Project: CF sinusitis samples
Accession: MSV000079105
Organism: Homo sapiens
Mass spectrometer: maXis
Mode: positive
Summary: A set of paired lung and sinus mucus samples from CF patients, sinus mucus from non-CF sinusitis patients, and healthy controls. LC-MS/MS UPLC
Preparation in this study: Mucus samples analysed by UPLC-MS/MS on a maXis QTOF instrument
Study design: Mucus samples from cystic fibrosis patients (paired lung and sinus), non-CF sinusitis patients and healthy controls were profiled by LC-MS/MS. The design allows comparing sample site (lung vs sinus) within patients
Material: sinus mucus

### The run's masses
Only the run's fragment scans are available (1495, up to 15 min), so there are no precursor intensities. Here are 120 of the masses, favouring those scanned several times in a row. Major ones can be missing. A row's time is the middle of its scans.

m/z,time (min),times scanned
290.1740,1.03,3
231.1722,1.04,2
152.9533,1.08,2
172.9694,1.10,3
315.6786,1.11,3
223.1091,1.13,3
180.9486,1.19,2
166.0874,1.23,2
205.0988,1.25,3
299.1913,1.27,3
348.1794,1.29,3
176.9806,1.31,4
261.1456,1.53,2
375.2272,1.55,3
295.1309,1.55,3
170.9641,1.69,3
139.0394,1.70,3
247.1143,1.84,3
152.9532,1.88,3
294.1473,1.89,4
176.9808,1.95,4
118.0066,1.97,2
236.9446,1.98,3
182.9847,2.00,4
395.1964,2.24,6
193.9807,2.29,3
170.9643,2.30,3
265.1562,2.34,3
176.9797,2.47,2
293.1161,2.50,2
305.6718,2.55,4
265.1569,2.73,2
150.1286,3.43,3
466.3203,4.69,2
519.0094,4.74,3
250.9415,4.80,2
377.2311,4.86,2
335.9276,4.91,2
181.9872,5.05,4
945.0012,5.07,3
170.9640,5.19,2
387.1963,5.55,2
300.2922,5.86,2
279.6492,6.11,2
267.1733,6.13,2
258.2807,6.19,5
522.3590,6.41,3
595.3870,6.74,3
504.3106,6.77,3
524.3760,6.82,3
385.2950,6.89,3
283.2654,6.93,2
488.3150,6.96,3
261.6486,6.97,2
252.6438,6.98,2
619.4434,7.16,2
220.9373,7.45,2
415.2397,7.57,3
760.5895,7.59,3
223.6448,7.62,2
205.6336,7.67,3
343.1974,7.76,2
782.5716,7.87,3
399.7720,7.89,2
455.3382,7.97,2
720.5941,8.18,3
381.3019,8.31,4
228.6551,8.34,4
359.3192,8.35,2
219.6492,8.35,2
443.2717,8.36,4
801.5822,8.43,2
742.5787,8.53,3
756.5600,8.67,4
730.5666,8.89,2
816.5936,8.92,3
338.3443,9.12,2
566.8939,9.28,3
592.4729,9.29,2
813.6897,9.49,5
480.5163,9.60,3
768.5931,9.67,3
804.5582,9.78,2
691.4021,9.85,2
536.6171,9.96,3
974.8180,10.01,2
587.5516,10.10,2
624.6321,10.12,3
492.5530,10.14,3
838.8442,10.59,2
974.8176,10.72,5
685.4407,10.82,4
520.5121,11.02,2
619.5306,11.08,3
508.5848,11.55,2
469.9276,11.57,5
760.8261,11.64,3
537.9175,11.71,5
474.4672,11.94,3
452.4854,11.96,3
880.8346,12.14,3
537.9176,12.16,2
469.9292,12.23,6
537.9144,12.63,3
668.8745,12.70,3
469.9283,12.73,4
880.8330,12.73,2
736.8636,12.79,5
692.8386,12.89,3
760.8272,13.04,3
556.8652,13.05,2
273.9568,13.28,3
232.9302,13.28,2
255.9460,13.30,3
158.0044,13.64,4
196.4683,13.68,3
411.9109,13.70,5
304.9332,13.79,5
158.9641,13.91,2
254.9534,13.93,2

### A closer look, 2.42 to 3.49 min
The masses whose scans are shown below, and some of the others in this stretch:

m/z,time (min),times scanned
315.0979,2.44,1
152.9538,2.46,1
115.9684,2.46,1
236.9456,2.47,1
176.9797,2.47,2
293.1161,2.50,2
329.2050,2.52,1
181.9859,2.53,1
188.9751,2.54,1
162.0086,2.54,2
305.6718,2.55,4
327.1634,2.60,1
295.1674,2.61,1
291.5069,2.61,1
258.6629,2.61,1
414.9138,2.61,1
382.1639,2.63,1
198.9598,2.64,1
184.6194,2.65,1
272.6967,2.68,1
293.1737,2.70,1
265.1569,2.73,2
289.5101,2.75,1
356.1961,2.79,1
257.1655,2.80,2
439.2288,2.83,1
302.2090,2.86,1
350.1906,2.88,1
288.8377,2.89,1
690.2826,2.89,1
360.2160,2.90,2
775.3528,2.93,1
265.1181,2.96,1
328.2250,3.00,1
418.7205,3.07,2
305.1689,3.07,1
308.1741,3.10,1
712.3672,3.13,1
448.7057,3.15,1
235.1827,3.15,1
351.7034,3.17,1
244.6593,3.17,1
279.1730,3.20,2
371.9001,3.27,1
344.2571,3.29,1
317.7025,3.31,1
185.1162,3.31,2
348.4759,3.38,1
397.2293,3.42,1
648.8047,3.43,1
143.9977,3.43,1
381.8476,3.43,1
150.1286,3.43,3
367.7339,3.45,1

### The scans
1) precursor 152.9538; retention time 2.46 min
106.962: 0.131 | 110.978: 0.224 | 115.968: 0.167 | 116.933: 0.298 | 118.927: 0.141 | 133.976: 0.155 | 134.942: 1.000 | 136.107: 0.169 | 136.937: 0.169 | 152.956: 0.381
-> Reads as inorganic or metal-containing ion. (p = 0.65)

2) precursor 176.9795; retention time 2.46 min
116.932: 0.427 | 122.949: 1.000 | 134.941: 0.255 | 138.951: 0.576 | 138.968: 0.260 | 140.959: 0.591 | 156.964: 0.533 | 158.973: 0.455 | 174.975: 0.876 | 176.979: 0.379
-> Reads as inorganic or metal-containing ion. (p = 0.65)

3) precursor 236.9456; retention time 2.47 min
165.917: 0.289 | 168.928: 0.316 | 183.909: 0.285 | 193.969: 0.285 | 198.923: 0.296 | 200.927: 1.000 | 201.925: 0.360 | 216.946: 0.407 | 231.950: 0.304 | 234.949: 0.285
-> Reads as inorganic or metal-containing ion. (p = 0.65)

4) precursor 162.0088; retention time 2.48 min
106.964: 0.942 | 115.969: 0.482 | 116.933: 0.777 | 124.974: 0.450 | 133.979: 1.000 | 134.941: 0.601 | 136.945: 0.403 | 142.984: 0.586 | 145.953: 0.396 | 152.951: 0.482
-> Reads as inorganic or metal-containing ion. (p = 0.65)

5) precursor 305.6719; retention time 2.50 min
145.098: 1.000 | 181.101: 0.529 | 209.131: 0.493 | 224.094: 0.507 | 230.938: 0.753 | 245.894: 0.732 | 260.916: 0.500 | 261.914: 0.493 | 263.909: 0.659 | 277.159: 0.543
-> Reads as inorganic or metal-containing ion. (p = 0.65)

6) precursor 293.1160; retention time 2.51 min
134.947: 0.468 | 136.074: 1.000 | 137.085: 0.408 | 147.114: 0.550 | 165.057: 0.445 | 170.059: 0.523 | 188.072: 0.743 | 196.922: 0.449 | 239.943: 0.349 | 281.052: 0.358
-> Best ion formula, uncertain: C14H17N2O5+. Much of the strong signal is not assigned to this ion.

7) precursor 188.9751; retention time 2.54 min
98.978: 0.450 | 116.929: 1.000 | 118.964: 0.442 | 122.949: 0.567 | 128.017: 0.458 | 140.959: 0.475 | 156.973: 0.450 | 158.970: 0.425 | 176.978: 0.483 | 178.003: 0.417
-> Reads as inorganic or metal-containing ion. (p = 0.65)

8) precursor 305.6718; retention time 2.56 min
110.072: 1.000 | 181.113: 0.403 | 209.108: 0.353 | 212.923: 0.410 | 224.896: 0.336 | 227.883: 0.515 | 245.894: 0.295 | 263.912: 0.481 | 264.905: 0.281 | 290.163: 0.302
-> No confident formula. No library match.

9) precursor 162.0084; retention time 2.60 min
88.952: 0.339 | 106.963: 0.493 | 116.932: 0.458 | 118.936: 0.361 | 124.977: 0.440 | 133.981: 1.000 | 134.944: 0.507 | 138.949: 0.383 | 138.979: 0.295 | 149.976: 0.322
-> Reads as inorganic or metal-containing ion. (p = 0.65)

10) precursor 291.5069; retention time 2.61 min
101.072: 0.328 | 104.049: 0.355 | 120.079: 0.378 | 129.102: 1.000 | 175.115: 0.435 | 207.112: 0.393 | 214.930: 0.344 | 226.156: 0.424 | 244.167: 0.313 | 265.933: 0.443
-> No confident formula. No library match.

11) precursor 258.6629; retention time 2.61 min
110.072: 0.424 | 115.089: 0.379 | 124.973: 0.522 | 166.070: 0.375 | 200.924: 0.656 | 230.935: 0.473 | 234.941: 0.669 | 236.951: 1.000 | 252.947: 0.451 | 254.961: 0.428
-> Reads as inorganic or metal-containing ion. (p = 0.65)

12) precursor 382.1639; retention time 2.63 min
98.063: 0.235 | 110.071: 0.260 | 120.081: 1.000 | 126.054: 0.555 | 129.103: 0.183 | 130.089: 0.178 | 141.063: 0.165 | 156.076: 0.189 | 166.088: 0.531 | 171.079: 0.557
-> Likely formula C17H23N3O7 ([M+H]+, ion C17H24N3O7+). (p = 0.84).
Candidates for C17H23N3O7 [M+H]+, with the chance of each:
Glu-Ser-Phe, NC(CCC(=O)O)C(=O)NC(CO)C(=O)NC(Cc1ccccc1)C(=O)O 18%
Ser-Glu-Phe, NC(CO)C(=O)NC(CCC(=O)O)C(=O)NC(Cc1ccccc1)C(=O)O 11%
none of these 71%
Peak formulas, by exact mass:
166.088 C9H12NO2+
129.103 C6H13N2O+
120.081 C8H10N+
110.071 C5H8N3+

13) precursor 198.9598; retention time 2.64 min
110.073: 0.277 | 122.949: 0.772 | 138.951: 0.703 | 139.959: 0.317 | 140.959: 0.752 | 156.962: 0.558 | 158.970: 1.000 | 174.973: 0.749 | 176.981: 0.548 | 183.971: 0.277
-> Reads as inorganic or metal-containing ion. (p = 0.65)

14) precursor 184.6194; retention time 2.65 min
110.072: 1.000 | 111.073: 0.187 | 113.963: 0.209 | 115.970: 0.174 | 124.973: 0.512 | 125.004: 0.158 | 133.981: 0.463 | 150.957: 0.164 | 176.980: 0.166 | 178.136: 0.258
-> Reads as inorganic or metal-containing ion. (p = 0.65)

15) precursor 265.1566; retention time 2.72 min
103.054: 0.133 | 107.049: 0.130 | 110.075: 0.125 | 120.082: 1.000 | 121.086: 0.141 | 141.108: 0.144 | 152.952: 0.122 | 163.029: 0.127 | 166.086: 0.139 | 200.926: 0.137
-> Likely formula C14H20N2O3 ([M+H]+, ion C14H21N2O3+).

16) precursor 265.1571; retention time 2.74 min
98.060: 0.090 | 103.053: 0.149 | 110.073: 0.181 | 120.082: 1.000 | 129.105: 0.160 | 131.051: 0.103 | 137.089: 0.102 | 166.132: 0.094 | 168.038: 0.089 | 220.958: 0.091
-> Likely formula C14H20N2O3 ([M+H]+, ion C14H21N2O3+). (p = 0.72).
Peak formulas, by exact mass:
120.082 C8H10N+
98.060 C5H8NO+

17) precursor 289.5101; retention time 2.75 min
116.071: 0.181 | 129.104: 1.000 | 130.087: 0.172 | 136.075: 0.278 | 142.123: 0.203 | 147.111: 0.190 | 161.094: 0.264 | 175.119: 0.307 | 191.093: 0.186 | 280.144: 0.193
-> No confident formula. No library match.

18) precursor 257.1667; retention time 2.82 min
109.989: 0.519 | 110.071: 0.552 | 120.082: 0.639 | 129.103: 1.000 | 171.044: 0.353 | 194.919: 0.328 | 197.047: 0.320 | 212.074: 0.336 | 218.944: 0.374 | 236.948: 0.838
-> No confident formula. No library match.

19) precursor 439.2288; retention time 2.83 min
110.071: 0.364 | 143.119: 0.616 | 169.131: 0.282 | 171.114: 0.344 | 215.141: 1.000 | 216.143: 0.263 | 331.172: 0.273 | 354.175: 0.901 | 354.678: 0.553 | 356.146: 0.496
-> No confident formula. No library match.

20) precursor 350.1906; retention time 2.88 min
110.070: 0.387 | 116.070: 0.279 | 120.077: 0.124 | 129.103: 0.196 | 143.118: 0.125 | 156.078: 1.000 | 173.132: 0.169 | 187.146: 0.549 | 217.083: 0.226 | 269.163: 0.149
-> No confident formula. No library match.

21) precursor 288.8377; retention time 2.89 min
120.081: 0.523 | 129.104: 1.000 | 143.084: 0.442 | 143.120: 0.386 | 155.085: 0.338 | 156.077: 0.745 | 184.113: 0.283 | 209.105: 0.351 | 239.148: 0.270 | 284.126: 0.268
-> No confident formula. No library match.

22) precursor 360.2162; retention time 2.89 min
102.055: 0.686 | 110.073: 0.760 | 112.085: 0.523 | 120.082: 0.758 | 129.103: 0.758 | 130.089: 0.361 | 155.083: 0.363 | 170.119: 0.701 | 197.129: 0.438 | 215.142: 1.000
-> Tentative formulas, best first: C16H30N3O6+ 0.12. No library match.

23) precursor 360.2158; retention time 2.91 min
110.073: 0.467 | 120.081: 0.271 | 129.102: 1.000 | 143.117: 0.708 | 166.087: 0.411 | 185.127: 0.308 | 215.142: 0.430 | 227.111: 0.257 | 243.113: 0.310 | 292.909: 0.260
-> Best ion formula, uncertain: C16H30N3O6+. The call may need more than this one scan.

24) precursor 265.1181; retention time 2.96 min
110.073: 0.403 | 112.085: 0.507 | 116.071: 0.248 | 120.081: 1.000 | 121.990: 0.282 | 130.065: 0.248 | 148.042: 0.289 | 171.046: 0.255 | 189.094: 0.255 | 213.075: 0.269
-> No confident formula. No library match.

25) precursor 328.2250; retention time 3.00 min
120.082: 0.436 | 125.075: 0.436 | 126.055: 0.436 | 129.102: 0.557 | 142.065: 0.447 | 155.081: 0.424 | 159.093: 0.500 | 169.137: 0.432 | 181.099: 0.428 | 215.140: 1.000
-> Best ion formula, uncertain: C16H30N3O4+. The call may need more than this one scan.

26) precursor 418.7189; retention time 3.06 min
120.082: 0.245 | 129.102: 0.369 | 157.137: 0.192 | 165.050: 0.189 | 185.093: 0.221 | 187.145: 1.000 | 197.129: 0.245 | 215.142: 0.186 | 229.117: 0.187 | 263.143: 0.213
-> No confident formula. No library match.

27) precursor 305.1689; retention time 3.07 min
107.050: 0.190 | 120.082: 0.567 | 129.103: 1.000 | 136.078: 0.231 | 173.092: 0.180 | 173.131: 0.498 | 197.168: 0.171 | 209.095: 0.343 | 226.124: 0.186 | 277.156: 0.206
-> No confident formula. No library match.

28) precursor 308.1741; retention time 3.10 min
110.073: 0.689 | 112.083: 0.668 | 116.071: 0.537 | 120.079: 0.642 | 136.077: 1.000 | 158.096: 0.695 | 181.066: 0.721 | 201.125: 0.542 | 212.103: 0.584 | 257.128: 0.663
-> Best ion formula, uncertain: C13H26NO7+. The call may need more than this one scan.

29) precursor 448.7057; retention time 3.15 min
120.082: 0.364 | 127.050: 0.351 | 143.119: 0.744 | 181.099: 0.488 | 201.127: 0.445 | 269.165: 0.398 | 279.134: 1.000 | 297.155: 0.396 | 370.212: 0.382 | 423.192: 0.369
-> No confident formula. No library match.

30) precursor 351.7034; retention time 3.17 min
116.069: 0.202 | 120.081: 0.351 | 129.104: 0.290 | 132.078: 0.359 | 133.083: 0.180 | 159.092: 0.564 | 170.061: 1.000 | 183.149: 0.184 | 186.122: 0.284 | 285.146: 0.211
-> No confident formula. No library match.

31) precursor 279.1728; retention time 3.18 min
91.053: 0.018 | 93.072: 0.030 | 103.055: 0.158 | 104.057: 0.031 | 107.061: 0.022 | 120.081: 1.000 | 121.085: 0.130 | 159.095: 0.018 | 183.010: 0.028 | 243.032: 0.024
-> Likely formula C15H22N2O3 ([M+H]+, ion C15H23N2O3+). (p = 0.91). Class: Carboxylic acids and derivatives. A better scan would help confirm this.
Peak formulas, by exact mass:
120.081 C8H10N+
103.055 C8H7+

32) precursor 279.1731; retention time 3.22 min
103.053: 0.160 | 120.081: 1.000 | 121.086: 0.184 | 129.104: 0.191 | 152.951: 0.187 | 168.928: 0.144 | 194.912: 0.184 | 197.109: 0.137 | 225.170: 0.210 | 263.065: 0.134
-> Composition C15H23N2O3+; not identified further. A better scan would help confirm this. Much of the strong signal is not assigned to this ion.

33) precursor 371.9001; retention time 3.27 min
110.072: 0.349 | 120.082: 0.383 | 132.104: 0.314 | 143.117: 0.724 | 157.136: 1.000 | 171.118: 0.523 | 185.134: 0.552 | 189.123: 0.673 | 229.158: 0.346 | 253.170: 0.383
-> No confident formula. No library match.

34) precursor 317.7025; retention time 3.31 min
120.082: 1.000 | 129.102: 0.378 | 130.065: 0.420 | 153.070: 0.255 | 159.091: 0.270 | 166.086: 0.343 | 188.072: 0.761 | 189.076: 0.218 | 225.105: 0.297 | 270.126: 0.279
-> No confident formula. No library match.

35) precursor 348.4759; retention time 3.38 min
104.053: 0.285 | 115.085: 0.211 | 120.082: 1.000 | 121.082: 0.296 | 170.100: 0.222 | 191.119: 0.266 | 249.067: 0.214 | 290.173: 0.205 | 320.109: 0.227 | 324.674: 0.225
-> No confident formula. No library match.

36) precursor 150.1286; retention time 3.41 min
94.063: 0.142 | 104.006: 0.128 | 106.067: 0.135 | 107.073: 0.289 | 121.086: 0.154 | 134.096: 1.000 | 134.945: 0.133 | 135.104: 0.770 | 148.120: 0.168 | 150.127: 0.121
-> Composition C10H16N+; not identified further. A better scan would help confirm this. (p = 0.97).
Peak formulas, by exact mass:
135.104 C9H13N+•
134.096 C9H12N+ (CH4 lost)
107.073 C7H9N+•
106.067 C7H8N+ (C3H8 lost)

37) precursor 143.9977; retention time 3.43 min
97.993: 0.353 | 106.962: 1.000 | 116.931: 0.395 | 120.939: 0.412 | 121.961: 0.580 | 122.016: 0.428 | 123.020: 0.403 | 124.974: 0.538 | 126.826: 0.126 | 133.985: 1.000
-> Reads as inorganic or metal-containing ion. (p = 0.65)

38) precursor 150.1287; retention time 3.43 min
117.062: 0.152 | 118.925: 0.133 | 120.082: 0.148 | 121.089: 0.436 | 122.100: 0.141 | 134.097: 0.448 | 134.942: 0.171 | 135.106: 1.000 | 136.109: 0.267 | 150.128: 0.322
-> Composition C10H16N+; not identified further. A better scan would help confirm this. Much of the strong signal is not assigned to this ion.

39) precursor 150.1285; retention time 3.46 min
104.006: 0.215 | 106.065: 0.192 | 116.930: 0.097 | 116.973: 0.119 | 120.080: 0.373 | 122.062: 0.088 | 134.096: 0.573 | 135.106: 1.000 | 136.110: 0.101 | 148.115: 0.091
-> Best ion formula, uncertain: C10H16N+. A better scan would help confirm this. (p = 0.83).
Peak formulas, by exact mass:
135.106 C9H13N+•
120.080 C8H10N+ (C2H6 lost)

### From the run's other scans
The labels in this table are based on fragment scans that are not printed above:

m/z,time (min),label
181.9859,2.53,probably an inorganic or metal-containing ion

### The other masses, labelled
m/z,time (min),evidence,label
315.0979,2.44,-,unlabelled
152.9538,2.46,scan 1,probably an inorganic or metal-containing ion
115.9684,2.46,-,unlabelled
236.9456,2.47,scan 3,probably an inorganic or metal-containing ion
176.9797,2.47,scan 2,probably an inorganic or metal-containing ion
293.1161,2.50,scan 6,tentatively C14H17N2O5+ (the spectrum may be mixed)
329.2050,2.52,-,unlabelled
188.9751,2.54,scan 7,probably an inorganic or metal-containing ion
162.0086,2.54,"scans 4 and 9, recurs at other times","probably an inorganic or metal-containing ion (perhaps background, or a peak's tail)"
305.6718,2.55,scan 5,probably an inorganic or metal-containing ion
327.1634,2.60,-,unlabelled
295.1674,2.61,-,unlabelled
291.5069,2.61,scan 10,unlabelled
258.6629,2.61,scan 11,probably an inorganic or metal-containing ion
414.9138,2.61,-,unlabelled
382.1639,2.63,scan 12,probably C17H23N3O7 [M+H]+
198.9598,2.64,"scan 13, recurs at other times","probably an inorganic or metal-containing ion (perhaps background, or a peak's tail)"
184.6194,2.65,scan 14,probably an inorganic or metal-containing ion
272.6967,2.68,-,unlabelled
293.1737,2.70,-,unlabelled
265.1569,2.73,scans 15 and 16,probably C14H20N2O3 [M+H]+
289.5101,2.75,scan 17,unlabelled
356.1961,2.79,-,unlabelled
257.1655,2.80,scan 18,unlabelled
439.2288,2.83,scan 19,unlabelled
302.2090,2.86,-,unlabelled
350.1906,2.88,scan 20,unlabelled
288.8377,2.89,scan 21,unlabelled
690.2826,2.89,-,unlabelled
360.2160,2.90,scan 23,tentatively C16H30N3O6+
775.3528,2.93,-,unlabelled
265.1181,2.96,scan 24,unlabelled
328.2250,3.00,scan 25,tentatively C16H30N3O4+
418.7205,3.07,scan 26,unlabelled
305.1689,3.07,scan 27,unlabelled
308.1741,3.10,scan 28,tentatively C13H26NO7+
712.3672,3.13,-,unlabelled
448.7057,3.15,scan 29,unlabelled
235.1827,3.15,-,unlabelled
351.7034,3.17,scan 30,unlabelled
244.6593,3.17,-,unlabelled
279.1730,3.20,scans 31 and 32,probably C15H22N2O3 [M+H]+
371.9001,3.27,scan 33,unlabelled
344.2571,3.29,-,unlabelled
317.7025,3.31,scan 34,unlabelled
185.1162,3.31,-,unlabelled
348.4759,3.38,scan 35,unlabelled
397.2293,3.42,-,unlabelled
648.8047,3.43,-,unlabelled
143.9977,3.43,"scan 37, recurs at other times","probably an inorganic or metal-containing ion (perhaps background, or a peak's tail)"
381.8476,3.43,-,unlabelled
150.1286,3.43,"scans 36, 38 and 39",probably C10H16N+
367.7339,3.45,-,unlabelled